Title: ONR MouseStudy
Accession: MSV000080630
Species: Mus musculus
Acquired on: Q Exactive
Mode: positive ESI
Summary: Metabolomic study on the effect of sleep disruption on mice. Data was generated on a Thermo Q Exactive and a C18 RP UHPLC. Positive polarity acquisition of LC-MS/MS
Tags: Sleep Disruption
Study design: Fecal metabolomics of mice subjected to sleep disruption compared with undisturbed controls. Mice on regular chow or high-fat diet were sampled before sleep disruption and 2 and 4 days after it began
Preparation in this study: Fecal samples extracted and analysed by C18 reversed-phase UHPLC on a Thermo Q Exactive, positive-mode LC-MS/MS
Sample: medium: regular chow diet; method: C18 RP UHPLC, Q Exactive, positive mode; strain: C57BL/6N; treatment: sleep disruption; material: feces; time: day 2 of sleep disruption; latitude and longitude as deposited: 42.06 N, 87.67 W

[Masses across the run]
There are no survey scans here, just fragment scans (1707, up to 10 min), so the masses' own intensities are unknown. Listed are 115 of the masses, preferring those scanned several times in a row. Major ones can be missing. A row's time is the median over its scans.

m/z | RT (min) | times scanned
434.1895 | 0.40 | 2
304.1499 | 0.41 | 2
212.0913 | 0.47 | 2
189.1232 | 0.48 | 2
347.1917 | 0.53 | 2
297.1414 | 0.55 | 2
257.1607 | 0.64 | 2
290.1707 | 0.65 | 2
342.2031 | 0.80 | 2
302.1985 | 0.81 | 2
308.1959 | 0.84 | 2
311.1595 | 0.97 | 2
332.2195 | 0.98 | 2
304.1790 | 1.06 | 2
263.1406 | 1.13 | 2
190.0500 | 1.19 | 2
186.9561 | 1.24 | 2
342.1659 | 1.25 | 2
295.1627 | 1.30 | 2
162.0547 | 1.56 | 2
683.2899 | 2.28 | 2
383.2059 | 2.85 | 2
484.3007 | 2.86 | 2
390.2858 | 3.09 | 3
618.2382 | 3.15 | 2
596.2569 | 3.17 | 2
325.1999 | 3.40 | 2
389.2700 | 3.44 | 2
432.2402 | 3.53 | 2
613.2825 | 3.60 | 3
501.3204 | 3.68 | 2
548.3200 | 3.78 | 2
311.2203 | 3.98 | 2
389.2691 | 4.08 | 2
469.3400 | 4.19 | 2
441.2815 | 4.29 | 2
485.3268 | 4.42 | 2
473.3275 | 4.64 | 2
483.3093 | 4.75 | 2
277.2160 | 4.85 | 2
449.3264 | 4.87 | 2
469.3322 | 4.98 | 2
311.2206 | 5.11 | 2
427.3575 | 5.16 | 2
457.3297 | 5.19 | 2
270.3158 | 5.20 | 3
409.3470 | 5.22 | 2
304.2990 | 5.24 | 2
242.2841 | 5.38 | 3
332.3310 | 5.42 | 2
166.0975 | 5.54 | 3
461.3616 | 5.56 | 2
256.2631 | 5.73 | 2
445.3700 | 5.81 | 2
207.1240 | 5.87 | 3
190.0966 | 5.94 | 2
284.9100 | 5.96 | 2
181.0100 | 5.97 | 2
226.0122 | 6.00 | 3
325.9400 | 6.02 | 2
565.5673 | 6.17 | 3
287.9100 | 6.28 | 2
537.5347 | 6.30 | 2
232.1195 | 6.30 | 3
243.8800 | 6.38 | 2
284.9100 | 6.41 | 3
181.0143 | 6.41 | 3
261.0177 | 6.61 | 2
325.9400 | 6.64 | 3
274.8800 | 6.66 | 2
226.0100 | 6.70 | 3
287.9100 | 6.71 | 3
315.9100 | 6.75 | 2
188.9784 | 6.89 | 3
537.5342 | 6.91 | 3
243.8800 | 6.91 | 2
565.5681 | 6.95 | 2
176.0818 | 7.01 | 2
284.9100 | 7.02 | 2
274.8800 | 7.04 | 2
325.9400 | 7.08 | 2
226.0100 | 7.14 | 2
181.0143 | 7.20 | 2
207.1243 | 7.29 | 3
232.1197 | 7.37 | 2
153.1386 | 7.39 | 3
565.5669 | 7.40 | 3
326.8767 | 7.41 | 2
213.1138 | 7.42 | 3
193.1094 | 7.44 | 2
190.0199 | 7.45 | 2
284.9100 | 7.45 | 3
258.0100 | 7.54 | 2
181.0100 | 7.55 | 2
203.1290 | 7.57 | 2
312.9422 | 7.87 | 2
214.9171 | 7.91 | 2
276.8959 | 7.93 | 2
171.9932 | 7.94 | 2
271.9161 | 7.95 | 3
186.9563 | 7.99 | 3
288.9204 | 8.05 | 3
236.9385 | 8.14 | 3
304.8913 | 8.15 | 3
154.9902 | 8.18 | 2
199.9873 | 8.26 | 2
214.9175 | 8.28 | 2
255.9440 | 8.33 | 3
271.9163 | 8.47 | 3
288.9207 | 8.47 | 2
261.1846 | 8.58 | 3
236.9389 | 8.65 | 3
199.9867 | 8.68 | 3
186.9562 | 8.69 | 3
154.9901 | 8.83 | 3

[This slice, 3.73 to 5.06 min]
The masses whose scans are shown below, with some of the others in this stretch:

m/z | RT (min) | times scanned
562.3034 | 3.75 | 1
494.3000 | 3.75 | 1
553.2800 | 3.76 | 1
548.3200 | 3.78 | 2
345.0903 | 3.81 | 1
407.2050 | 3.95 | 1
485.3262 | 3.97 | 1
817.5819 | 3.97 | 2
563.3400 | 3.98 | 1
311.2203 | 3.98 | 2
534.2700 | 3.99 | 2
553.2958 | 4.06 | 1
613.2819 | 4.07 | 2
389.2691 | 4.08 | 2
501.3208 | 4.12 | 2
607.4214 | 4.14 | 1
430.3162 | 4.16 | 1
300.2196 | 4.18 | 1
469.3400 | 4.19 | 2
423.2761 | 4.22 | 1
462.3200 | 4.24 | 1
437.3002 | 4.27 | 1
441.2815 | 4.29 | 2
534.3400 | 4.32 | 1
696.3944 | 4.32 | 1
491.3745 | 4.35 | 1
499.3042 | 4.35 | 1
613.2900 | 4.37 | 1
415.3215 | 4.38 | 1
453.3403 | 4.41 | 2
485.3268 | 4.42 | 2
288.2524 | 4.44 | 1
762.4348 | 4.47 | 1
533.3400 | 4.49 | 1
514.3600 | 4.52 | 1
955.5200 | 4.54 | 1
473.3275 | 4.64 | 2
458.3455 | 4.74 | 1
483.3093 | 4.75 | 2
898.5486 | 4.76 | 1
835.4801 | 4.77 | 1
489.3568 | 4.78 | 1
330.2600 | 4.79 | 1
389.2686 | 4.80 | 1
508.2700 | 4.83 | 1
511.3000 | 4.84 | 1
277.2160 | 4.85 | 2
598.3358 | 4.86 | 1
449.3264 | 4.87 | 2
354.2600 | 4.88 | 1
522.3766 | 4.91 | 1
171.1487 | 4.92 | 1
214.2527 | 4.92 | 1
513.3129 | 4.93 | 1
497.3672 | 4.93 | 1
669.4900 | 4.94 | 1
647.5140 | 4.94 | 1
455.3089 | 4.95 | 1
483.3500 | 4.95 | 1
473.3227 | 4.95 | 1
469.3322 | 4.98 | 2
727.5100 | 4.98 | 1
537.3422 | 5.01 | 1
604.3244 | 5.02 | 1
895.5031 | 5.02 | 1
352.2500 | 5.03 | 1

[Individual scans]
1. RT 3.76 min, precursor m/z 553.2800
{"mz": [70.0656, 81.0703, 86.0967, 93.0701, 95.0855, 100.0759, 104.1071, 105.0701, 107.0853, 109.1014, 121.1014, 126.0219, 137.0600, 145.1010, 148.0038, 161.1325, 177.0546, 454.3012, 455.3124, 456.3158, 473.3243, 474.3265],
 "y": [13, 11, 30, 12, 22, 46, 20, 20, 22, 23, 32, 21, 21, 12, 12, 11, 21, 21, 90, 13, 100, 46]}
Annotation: Precursor loses SO3 to 473.3243. Small ions: 161.1325 C12H17+, 145.1010 C11H13+, 121.1014 C9H13+, 109.1014 C8H13+, 107.0853 C8H11+, 105.0701 C8H9+, 104.1071 C5H14NO+, 95.0855 C7H11+, 93.0701 C7H9+, 86.0967 C5H12N+, 81.0703 C6H9+, 70.0656 C4H8N+.

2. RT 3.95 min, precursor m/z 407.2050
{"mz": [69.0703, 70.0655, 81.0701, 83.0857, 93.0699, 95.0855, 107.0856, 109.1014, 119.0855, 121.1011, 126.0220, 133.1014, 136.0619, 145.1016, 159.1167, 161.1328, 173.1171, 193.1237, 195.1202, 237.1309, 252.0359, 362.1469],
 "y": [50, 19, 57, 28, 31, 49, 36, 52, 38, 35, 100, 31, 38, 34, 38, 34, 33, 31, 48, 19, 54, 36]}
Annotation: Precursor loses C2H7N to 362.1469. Small ions: 161.1328 C12H17+, 159.1167 C12H15+, 145.1016 C11H13+, 133.1014 C10H13+, 121.1011 C9H13+, 119.0855 C9H11+, 109.1014 C8H13+, 107.0856 C8H11+, 95.0855 C7H11+, 93.0699 C7H9+, 83.0857 C6H11+, 81.0701 C6H9+, 70.0655 C4H8N+, 69.0703 C5H9+.

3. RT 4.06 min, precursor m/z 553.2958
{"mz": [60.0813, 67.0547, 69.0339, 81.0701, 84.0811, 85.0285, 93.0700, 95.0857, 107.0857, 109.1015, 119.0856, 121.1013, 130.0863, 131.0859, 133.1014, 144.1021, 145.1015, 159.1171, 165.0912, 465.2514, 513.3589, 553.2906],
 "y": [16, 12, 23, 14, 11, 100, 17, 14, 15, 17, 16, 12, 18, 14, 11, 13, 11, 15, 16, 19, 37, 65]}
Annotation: Small ions: 159.1171 C12H15+, 145.1015 C11H13+, 133.1014 C10H13+, 131.0859 C10H11+, 121.1013 C9H13+, 119.0856 C9H11+, 109.1015 C8H13+, 107.0857 C8H11+, 95.0857 C7H11+, 93.0700 C7H9+, 85.0285 C4H5O2+, 84.0811 C5H10N+, 81.0701 C6H9+, 69.0339 C4H5O+, 67.0547 C5H7+, 60.0813 C3H10N+.

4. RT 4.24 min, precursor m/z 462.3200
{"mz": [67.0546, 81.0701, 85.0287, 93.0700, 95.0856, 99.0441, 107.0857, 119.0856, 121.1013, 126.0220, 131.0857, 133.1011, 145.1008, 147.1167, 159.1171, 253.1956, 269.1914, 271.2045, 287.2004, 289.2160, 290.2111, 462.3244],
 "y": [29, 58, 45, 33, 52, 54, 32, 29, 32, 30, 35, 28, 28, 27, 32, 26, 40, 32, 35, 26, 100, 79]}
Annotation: Formula candidates: C27H44NO5+ 0.68. If C27H44NO5+: peaks explained: 290.2111 C18H28NO2+, 289.2160 C19H29O2+, 287.2004 C19H27O2+, 271.2045 C19H27O+, 269.1914 C19H25O+, 253.1956 C19H25+, 159.1171 C12H15+, 147.1167 C11H15+, 145.1008 C11H13+, 133.1011 C10H13+, 131.0857 C10H11+, 121.1013 C9H13+, 119.0856 C9H11+, 107.0857 C8H11+, 99.0441 C5H7O2+, 95.0856 C7H11+, 93.0700 C7H9+, 85.0287 C4H5O2+, 81.0701 C6H9+, 67.0546 C5H7+.

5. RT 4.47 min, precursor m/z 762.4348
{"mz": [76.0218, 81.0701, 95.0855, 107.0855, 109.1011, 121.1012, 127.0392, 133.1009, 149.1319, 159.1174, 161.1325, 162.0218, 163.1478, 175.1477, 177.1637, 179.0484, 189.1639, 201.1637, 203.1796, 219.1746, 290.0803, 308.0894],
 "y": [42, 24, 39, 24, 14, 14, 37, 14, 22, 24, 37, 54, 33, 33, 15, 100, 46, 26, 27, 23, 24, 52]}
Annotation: Ion formula probably C40H64N3O9S+. Confidence 0.54.
Peak formulas, by exact mass:
  76.0218: C2H6NS+
  81.0701: C6H9+
  95.0855: C7H11+
  107.0855: C8H11+
  109.1011: C8H13+
  121.1012: C9H13+
  127.0392: C6H7O3+
  133.1009: C10H13+
  149.1319: C11H17+
  159.1174: C12H15+
  161.1325: C12H17+
  162.0218: C5H8NO3S+
  163.1478: C12H19+
  175.1477: C13H19+
  177.1637: C13H21+
  189.1639: C14H21+
  201.1637: C15H21+
  203.1796: C15H23+
  219.1746: C15H23O+

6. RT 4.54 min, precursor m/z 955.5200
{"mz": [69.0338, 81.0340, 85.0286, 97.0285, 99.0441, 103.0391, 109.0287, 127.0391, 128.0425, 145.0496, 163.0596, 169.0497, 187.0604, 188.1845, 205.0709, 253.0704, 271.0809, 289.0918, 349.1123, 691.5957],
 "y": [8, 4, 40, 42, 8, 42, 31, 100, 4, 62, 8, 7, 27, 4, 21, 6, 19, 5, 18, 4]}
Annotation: Small ions: 103.0391 C4H7O3+, 85.0286 C4H5O2+, 69.0338 C4H5O+.

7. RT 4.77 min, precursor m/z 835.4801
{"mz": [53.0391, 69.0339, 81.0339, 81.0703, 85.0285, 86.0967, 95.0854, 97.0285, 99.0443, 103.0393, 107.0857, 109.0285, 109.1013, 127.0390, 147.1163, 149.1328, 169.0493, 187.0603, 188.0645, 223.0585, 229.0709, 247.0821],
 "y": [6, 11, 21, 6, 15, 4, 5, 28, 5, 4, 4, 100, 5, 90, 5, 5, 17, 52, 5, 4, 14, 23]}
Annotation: C45H71O14+; most likely C45H70O14 as [M+H]+. No structure assigned. Confidence 0.84.
Peak formulas, by exact mass:
  53.0391: C4H5+
  69.0339: C4H5O+
  81.0339: C5H5O+
  81.0703: C6H9+
  85.0285: C4H5O2+
  95.0854: C7H11+
  97.0285: C5H5O2+
  99.0443: C5H7O2+
  107.0857: C8H11+
  109.0285: C6H5O2+
  109.1013: C8H13+
  127.0390: C6H7O3+
  147.1163: C11H15+
  149.1328: C11H17+
  169.0493: C8H9O4+
  187.0603: C8H11O5+
  229.0709: C10H13O6+
  247.0821: C10H15O7+

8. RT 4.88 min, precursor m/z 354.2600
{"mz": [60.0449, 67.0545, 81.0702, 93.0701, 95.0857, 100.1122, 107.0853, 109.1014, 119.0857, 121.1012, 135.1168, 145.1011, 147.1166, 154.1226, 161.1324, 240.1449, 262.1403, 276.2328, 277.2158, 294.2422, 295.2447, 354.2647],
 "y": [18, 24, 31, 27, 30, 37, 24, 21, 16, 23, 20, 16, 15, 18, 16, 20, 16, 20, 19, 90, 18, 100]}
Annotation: Small ions: 147.1166 C11H15+, 145.1011 C11H13+, 135.1168 C10H15+, 121.1012 C9H13+, 119.0857 C9H11+, 109.1014 C8H13+, 107.0853 C8H11+, 100.1122 C6H14N+, 95.0857 C7H11+, 93.0701 C7H9+, 81.0702 C6H9+, 67.0545 C5H7+, 60.0449 C2H6NO+.

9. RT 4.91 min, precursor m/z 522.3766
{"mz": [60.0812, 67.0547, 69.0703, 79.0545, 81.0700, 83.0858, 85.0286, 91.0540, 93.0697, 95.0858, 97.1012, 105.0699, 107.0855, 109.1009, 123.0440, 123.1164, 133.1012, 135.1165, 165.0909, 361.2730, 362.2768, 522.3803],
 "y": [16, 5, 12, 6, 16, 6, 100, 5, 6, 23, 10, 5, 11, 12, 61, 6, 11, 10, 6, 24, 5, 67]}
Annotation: C30H52NO6+; most likely C30H51NO6 as [M+H]+. No structure assigned. Confidence 0.80.
Peak formulas, by exact mass:
  60.0812: C3H10N+
  67.0547: C5H7+
  69.0703: C5H9+
  79.0545: C6H7+
  81.0700: C6H9+
  83.0858: C6H11+
  85.0286: C4H5O2+
  91.0540: C7H7+
  93.0697: C7H9+
  95.0858: C7H11+
  97.1012: C7H13+
  105.0699: C8H9+
  107.0855: C8H11+
  109.1009: C8H13+
  123.0440: C7H7O2+
  123.1164: C9H15+
  133.1012: C10H13+
  135.1165: C10H15+
  165.0909: C10H13O2+
  361.2730: C23H37O3+
  522.3803: C30H52NO6+ (precursor)
Candidates for C30H51NO6 [M+H]+, with the chance of each:
  C[N+](C)(C)CC(CC(=O)[O-])OC(=O)CCCCCCCCCCCCCCCCc1cc(O)cc(O)c1 (in silico) (13%)
  CC(CCCCCCCCCCCCCCc1cc(O)cc(O)c1)C(=O)OC(CC(=O)[O-])C[N+](C)(C)C (in silico) (4%)
  something else (83%)

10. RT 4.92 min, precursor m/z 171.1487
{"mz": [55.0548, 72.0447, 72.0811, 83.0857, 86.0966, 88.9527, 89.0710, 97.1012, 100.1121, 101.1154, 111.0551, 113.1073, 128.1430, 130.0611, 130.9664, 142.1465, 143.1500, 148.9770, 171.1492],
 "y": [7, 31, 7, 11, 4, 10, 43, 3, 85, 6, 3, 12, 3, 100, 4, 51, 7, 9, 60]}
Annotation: C9H19N2O+; most likely C9H18N2O as [M+H]+. No structure assigned. Confidence 0.82.
Peak formulas, by exact mass:
  55.0548: C4H7+
  72.0447: C3H6NO+ (loss of C6H13N)
  72.0811: C4H10N+ (loss of C5H9NO)
  83.0857: C6H11+ (loss of C3H8N2O)
  89.0710: C3H9N2O+ (loss of C6H10)
  100.1121: C6H14N+ (loss of C3H5NO)
  113.1073: C6H13N2+ (loss of C3H6O)
  171.1492: C9H19N2O+ (precursor)
Candidates for C9H18N2O [M+H]+, with the chance of each:
  2-amino-N-cyclohexylpropanamide, CC(N)C(=O)NC1CCCCC1 (25%)
  1-Cyclohexyl-3-ethylurea, CCNC(=O)NC1CCCCC1 (12%)
  something else (63%)

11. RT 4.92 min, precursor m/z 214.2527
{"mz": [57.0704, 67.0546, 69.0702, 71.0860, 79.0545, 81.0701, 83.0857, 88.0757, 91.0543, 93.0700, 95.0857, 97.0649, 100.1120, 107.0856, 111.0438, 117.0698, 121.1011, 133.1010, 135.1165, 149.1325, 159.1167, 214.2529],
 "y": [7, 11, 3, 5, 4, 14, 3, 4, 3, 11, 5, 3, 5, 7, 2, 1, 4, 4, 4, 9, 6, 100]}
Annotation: The ion is C14H32N+.

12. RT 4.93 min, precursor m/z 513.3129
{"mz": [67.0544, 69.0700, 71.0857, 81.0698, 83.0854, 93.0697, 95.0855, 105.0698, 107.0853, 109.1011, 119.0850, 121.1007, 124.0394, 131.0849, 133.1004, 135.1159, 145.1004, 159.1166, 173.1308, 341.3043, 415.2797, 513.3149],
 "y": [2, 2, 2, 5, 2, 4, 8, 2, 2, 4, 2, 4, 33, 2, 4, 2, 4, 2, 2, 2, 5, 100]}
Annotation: Small ions: 159.1166 C12H15+, 133.1004 C10H13+, 131.0849 C10H11+, 121.1007 C9H13+, 119.0850 C9H11+, 109.1011 C8H13+, 107.0853 C8H11+, 105.0698 C8H9+, 95.0855 C7H11+, 93.0697 C7H9+, 83.0854 C6H11+, 81.0698 C6H9+, 71.0857 C5H11+, 69.0700 C5H9+, 67.0544 C5H7+.

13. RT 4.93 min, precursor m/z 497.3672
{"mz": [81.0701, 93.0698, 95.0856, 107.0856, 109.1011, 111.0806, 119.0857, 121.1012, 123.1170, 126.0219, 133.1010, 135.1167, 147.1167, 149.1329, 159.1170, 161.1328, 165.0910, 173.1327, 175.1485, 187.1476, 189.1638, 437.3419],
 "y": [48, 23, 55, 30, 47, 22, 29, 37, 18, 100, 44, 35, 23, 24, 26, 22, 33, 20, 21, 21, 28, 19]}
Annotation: Small ions: 173.1327 C13H17+, 161.1328 C12H17+, 159.1170 C12H15+, 149.1329 C11H17+, 147.1167 C11H15+, 135.1167 C10H15+, 133.1010 C10H13+, 123.1170 C9H15+, 121.1012 C9H13+, 119.0857 C9H11+, 109.1011 C8H13+, 107.0856 C8H11+, 95.0856 C7H11+, 93.0698 C7H9+, 81.0701 C6H9+.

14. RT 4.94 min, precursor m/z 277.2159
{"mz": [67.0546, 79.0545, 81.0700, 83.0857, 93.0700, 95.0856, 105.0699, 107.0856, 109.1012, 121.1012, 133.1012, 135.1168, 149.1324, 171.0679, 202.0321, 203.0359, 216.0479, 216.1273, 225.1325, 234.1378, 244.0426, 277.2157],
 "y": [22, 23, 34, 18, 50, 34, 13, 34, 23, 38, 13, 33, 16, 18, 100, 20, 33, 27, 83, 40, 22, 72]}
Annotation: The ion is C18H29O2+. Confidence 1.00.
Peak formulas, by exact mass:
  67.0546: C5H7+
  79.0545: C6H7+
  81.0700: C6H9+
  83.0857: C6H11+
  93.0700: C7H9+
  95.0856: C7H11+
  105.0699: C8H9+
  107.0856: C8H11+
  109.1012: C8H13+
  121.1012: C9H13+
  133.1012: C10H13+
  135.1168: C10H15+
  149.1324: C11H17+
  277.2157: C18H29O2+ (precursor)

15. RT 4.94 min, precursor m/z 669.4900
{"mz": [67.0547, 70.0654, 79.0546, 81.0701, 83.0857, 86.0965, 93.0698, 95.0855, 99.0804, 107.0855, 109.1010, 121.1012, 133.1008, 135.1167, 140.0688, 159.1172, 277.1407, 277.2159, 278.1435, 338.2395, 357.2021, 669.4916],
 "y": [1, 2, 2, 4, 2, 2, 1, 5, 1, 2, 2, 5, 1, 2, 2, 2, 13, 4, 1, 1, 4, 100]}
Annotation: Small ions: 159.1172 C12H15+, 135.1167 C10H15+, 133.1008 C10H13+, 121.1012 C9H13+, 109.1010 C8H13+, 107.0855 C8H11+, 95.0855 C7H11+, 93.0698 C7H9+, 86.0965 C5H12N+, 83.0857 C6H11+, 81.0701 C6H9+, 79.0546 C6H7+, 70.0654 C4H8N+, 67.0547 C5H7+.

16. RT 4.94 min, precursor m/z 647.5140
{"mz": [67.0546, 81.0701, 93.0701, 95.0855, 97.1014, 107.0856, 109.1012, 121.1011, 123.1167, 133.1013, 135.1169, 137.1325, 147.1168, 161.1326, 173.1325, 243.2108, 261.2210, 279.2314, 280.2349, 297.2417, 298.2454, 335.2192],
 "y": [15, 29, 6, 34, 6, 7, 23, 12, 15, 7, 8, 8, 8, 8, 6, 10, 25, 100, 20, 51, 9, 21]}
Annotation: Small ions: 173.1325 C13H17+, 161.1326 C12H17+, 147.1168 C11H15+, 137.1325 C10H17+, 135.1169 C10H15+, 133.1013 C10H13+, 123.1167 C9H15+, 121.1011 C9H13+, 109.1012 C8H13+, 107.0856 C8H11+, 97.1014 C7H13+, 95.0855 C7H11+, 93.0701 C7H9+, 81.0701 C6H9+, 67.0546 C5H7+.

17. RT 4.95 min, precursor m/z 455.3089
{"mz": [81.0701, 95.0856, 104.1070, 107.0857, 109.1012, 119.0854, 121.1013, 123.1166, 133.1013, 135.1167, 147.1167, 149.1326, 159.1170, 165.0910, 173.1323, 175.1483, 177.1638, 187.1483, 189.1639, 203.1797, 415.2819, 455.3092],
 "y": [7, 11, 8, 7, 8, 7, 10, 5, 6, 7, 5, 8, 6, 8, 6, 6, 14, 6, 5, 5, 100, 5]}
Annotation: Small ions: 173.1323 C13H17+, 159.1170 C12H15+, 149.1326 C11H17+, 147.1167 C11H15+, 135.1167 C10H15+, 133.1013 C10H13+, 123.1166 C9H15+, 121.1013 C9H13+, 119.0854 C9H11+, 109.1012 C8H13+, 107.0857 C8H11+, 104.1070 C5H14NO+, 95.0856 C7H11+, 81.0701 C6H9+.

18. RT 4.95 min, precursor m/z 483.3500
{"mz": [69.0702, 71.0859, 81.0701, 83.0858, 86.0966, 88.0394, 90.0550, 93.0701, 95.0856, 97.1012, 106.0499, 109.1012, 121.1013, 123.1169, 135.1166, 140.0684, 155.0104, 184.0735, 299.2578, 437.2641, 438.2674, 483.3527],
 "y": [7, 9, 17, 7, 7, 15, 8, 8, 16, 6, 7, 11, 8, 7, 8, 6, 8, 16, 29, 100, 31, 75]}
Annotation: Small ions: 135.1166 C10H15+, 123.1169 C9H15+, 121.1013 C9H13+, 109.1012 C8H13+, 106.0499 C3H8NO3+, 97.1012 C7H13+, 95.0856 C7H11+, 93.0701 C7H9+, 90.0550 C3H8NO2+, 88.0394 C3H6NO2+, 86.0966 C5H12N+, 83.0858 C6H11+, 81.0701 C6H9+, 71.0859 C5H11+, 69.0702 C5H9+.

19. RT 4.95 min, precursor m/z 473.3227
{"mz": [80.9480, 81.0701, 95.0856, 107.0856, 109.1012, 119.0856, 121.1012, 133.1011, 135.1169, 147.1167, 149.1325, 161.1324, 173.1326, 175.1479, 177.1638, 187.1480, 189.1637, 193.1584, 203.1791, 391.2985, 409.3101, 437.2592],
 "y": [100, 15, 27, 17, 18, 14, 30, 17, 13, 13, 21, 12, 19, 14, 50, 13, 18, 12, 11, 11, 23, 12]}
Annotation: C29H45O5+; most likely C29H44O5 as [M+H]+. No structure assigned. Confidence 0.96. Class: Prenol lipids.
Peak formulas, by exact mass:
  81.0701: C6H9+
  95.0856: C7H11+
  107.0856: C8H11+
  109.1012: C8H13+
  119.0856: C9H11+
  121.1012: C9H13+
  133.1011: C10H13+
  135.1169: C10H15+
  147.1167: C11H15+
  149.1325: C11H17+
  161.1324: C12H17+
  173.1326: C13H17+
  175.1479: C13H19+
  177.1638: C13H21+
  187.1480: C14H19+
  189.1637: C14H21+
  193.1584: C13H21O+
  203.1791: C15H23+
  391.2985: C28H39O+
  409.3101: C28H41O2+ (loss of CH2O2 + H2O)

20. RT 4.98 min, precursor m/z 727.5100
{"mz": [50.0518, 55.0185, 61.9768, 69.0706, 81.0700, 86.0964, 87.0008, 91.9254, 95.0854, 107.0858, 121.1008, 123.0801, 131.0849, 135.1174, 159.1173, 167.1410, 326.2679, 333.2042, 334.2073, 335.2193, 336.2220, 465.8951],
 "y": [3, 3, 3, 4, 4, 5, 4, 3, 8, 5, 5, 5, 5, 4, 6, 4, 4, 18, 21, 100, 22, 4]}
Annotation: Small ions: 159.1173 C12H15+, 131.0849 C10H11+, 107.0858 C8H11+, 95.0854 C7H11+, 86.0964 C5H12N+.

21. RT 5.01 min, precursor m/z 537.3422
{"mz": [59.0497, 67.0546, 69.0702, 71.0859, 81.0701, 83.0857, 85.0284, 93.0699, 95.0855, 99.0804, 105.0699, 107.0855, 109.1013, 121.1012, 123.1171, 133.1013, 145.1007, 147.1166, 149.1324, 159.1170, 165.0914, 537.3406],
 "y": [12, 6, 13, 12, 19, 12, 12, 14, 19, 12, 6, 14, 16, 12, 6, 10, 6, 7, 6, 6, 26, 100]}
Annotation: Small ions: 159.1170 C12H15+, 149.1324 C11H17+, 147.1166 C11H15+, 145.1007 C11H13+, 133.1013 C10H13+, 123.1171 C9H15+, 121.1012 C9H13+, 109.1013 C8H13+, 107.0855 C8H11+, 105.0699 C8H9+, 95.0855 C7H11+, 93.0699 C7H9+, 85.0284 C4H5O2+, 83.0857 C6H11+, 81.0701 C6H9+, 71.0859 C5H11+, 69.0702 C5H9+, 67.0546 C5H7+, 59.0497 C3H7O+.

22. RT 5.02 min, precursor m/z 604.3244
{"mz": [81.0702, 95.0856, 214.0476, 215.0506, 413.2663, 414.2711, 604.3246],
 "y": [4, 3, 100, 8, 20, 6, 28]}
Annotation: C34H47NNaO7+; most likely C34H47NO7 as [M+Na]+. No structure assigned. A better scan would help confirm this. Confidence 0.78.
Peak formulas, by exact mass:
  214.0476: C10H9NNaO3+
  604.3246: C34H47NNaO7+ (precursor)
Candidates for C34H47NO7 [M+Na]+, with the chance of each:
  CC(CCC(=O)O)C1CCC2C3C(O)CC4CC(OC(=O)CC5C(=O)Nc6ccccc65)CCC4(C)C3CC(O)C12C (in silico) (14%)
  something else (86%)

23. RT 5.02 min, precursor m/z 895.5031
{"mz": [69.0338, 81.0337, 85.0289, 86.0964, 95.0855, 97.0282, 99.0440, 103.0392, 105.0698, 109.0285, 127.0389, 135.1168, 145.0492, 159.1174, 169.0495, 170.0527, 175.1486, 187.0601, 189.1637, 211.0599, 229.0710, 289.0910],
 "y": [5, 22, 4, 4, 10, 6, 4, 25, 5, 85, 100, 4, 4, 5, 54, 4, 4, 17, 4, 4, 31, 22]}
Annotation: C47H75O16+; most likely C47H74O16 as [M+H]+. No structure assigned. Confidence 0.87.
Peak formulas, by exact mass:
  69.0338: C4H5O+
  81.0337: C5H5O+
  95.0855: C7H11+
  97.0282: C5H5O2+
  99.0440: C5H7O2+
  103.0392: C4H7O3+
  105.0698: C8H9+
  109.0285: C6H5O2+
  127.0389: C6H7O3+
  135.1168: C10H15+
  159.1174: C12H15+
  169.0495: C8H9O4+
  187.0601: C8H11O5+
  211.0599: C10H11O5+
  229.0710: C10H13O6+
  289.0910: C12H17O8+

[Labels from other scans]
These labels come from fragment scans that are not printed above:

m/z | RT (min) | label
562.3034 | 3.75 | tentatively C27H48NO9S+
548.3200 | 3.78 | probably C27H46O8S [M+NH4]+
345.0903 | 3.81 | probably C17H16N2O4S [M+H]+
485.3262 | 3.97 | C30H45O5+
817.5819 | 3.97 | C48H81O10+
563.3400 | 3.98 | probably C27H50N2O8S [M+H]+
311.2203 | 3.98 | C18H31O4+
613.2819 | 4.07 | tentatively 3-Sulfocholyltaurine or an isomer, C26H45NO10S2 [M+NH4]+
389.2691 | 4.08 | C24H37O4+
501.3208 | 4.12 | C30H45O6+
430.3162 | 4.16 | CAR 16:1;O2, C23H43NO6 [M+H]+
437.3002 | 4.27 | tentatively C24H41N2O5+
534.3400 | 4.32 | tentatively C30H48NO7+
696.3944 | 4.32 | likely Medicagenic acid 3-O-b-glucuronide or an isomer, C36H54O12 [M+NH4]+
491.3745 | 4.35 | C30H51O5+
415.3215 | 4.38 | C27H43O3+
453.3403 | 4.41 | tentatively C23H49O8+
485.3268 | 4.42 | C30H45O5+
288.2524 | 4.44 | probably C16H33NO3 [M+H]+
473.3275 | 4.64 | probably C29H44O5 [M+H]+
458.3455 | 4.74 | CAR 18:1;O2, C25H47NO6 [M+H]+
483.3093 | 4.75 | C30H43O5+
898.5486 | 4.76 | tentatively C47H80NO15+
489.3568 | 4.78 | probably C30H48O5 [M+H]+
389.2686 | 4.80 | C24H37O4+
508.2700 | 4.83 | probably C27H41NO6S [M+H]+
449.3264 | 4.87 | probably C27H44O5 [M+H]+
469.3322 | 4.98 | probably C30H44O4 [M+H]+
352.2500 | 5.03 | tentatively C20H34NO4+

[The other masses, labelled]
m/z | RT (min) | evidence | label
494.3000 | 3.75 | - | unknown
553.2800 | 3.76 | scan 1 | unknown
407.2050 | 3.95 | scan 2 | unknown
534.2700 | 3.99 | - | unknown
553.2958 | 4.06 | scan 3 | unknown
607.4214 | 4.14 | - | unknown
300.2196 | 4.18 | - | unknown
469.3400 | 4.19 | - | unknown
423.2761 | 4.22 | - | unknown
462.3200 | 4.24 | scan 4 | unknown
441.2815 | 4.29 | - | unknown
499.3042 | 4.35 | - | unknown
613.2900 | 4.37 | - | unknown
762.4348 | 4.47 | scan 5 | tentatively C40H64N3O9S+
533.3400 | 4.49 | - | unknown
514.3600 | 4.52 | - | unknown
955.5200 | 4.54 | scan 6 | unknown
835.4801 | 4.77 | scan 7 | probably C45H70O14 [M+H]+
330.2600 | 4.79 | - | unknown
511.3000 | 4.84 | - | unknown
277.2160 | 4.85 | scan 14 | C18H29O2+
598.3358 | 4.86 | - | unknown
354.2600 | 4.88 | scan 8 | unknown
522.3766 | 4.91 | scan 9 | probably C30H51NO6 [M+H]+
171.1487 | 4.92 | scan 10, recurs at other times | probably C9H18N2O [M+H]+ (perhaps background, or a peak's tail)
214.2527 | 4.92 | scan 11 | probably C14H32N+
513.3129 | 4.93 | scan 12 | unknown
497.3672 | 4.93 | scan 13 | unknown
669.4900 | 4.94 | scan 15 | unknown
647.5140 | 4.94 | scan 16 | unknown
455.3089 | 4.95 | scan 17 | unknown
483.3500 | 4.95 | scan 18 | unknown
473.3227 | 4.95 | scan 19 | probably C29H44O5 [M+H]+
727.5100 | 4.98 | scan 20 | unknown
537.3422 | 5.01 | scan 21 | unknown
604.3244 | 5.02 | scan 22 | probably C34H47NO7 [M+Na]+
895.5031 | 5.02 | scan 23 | probably C47H74O16 [M+H]+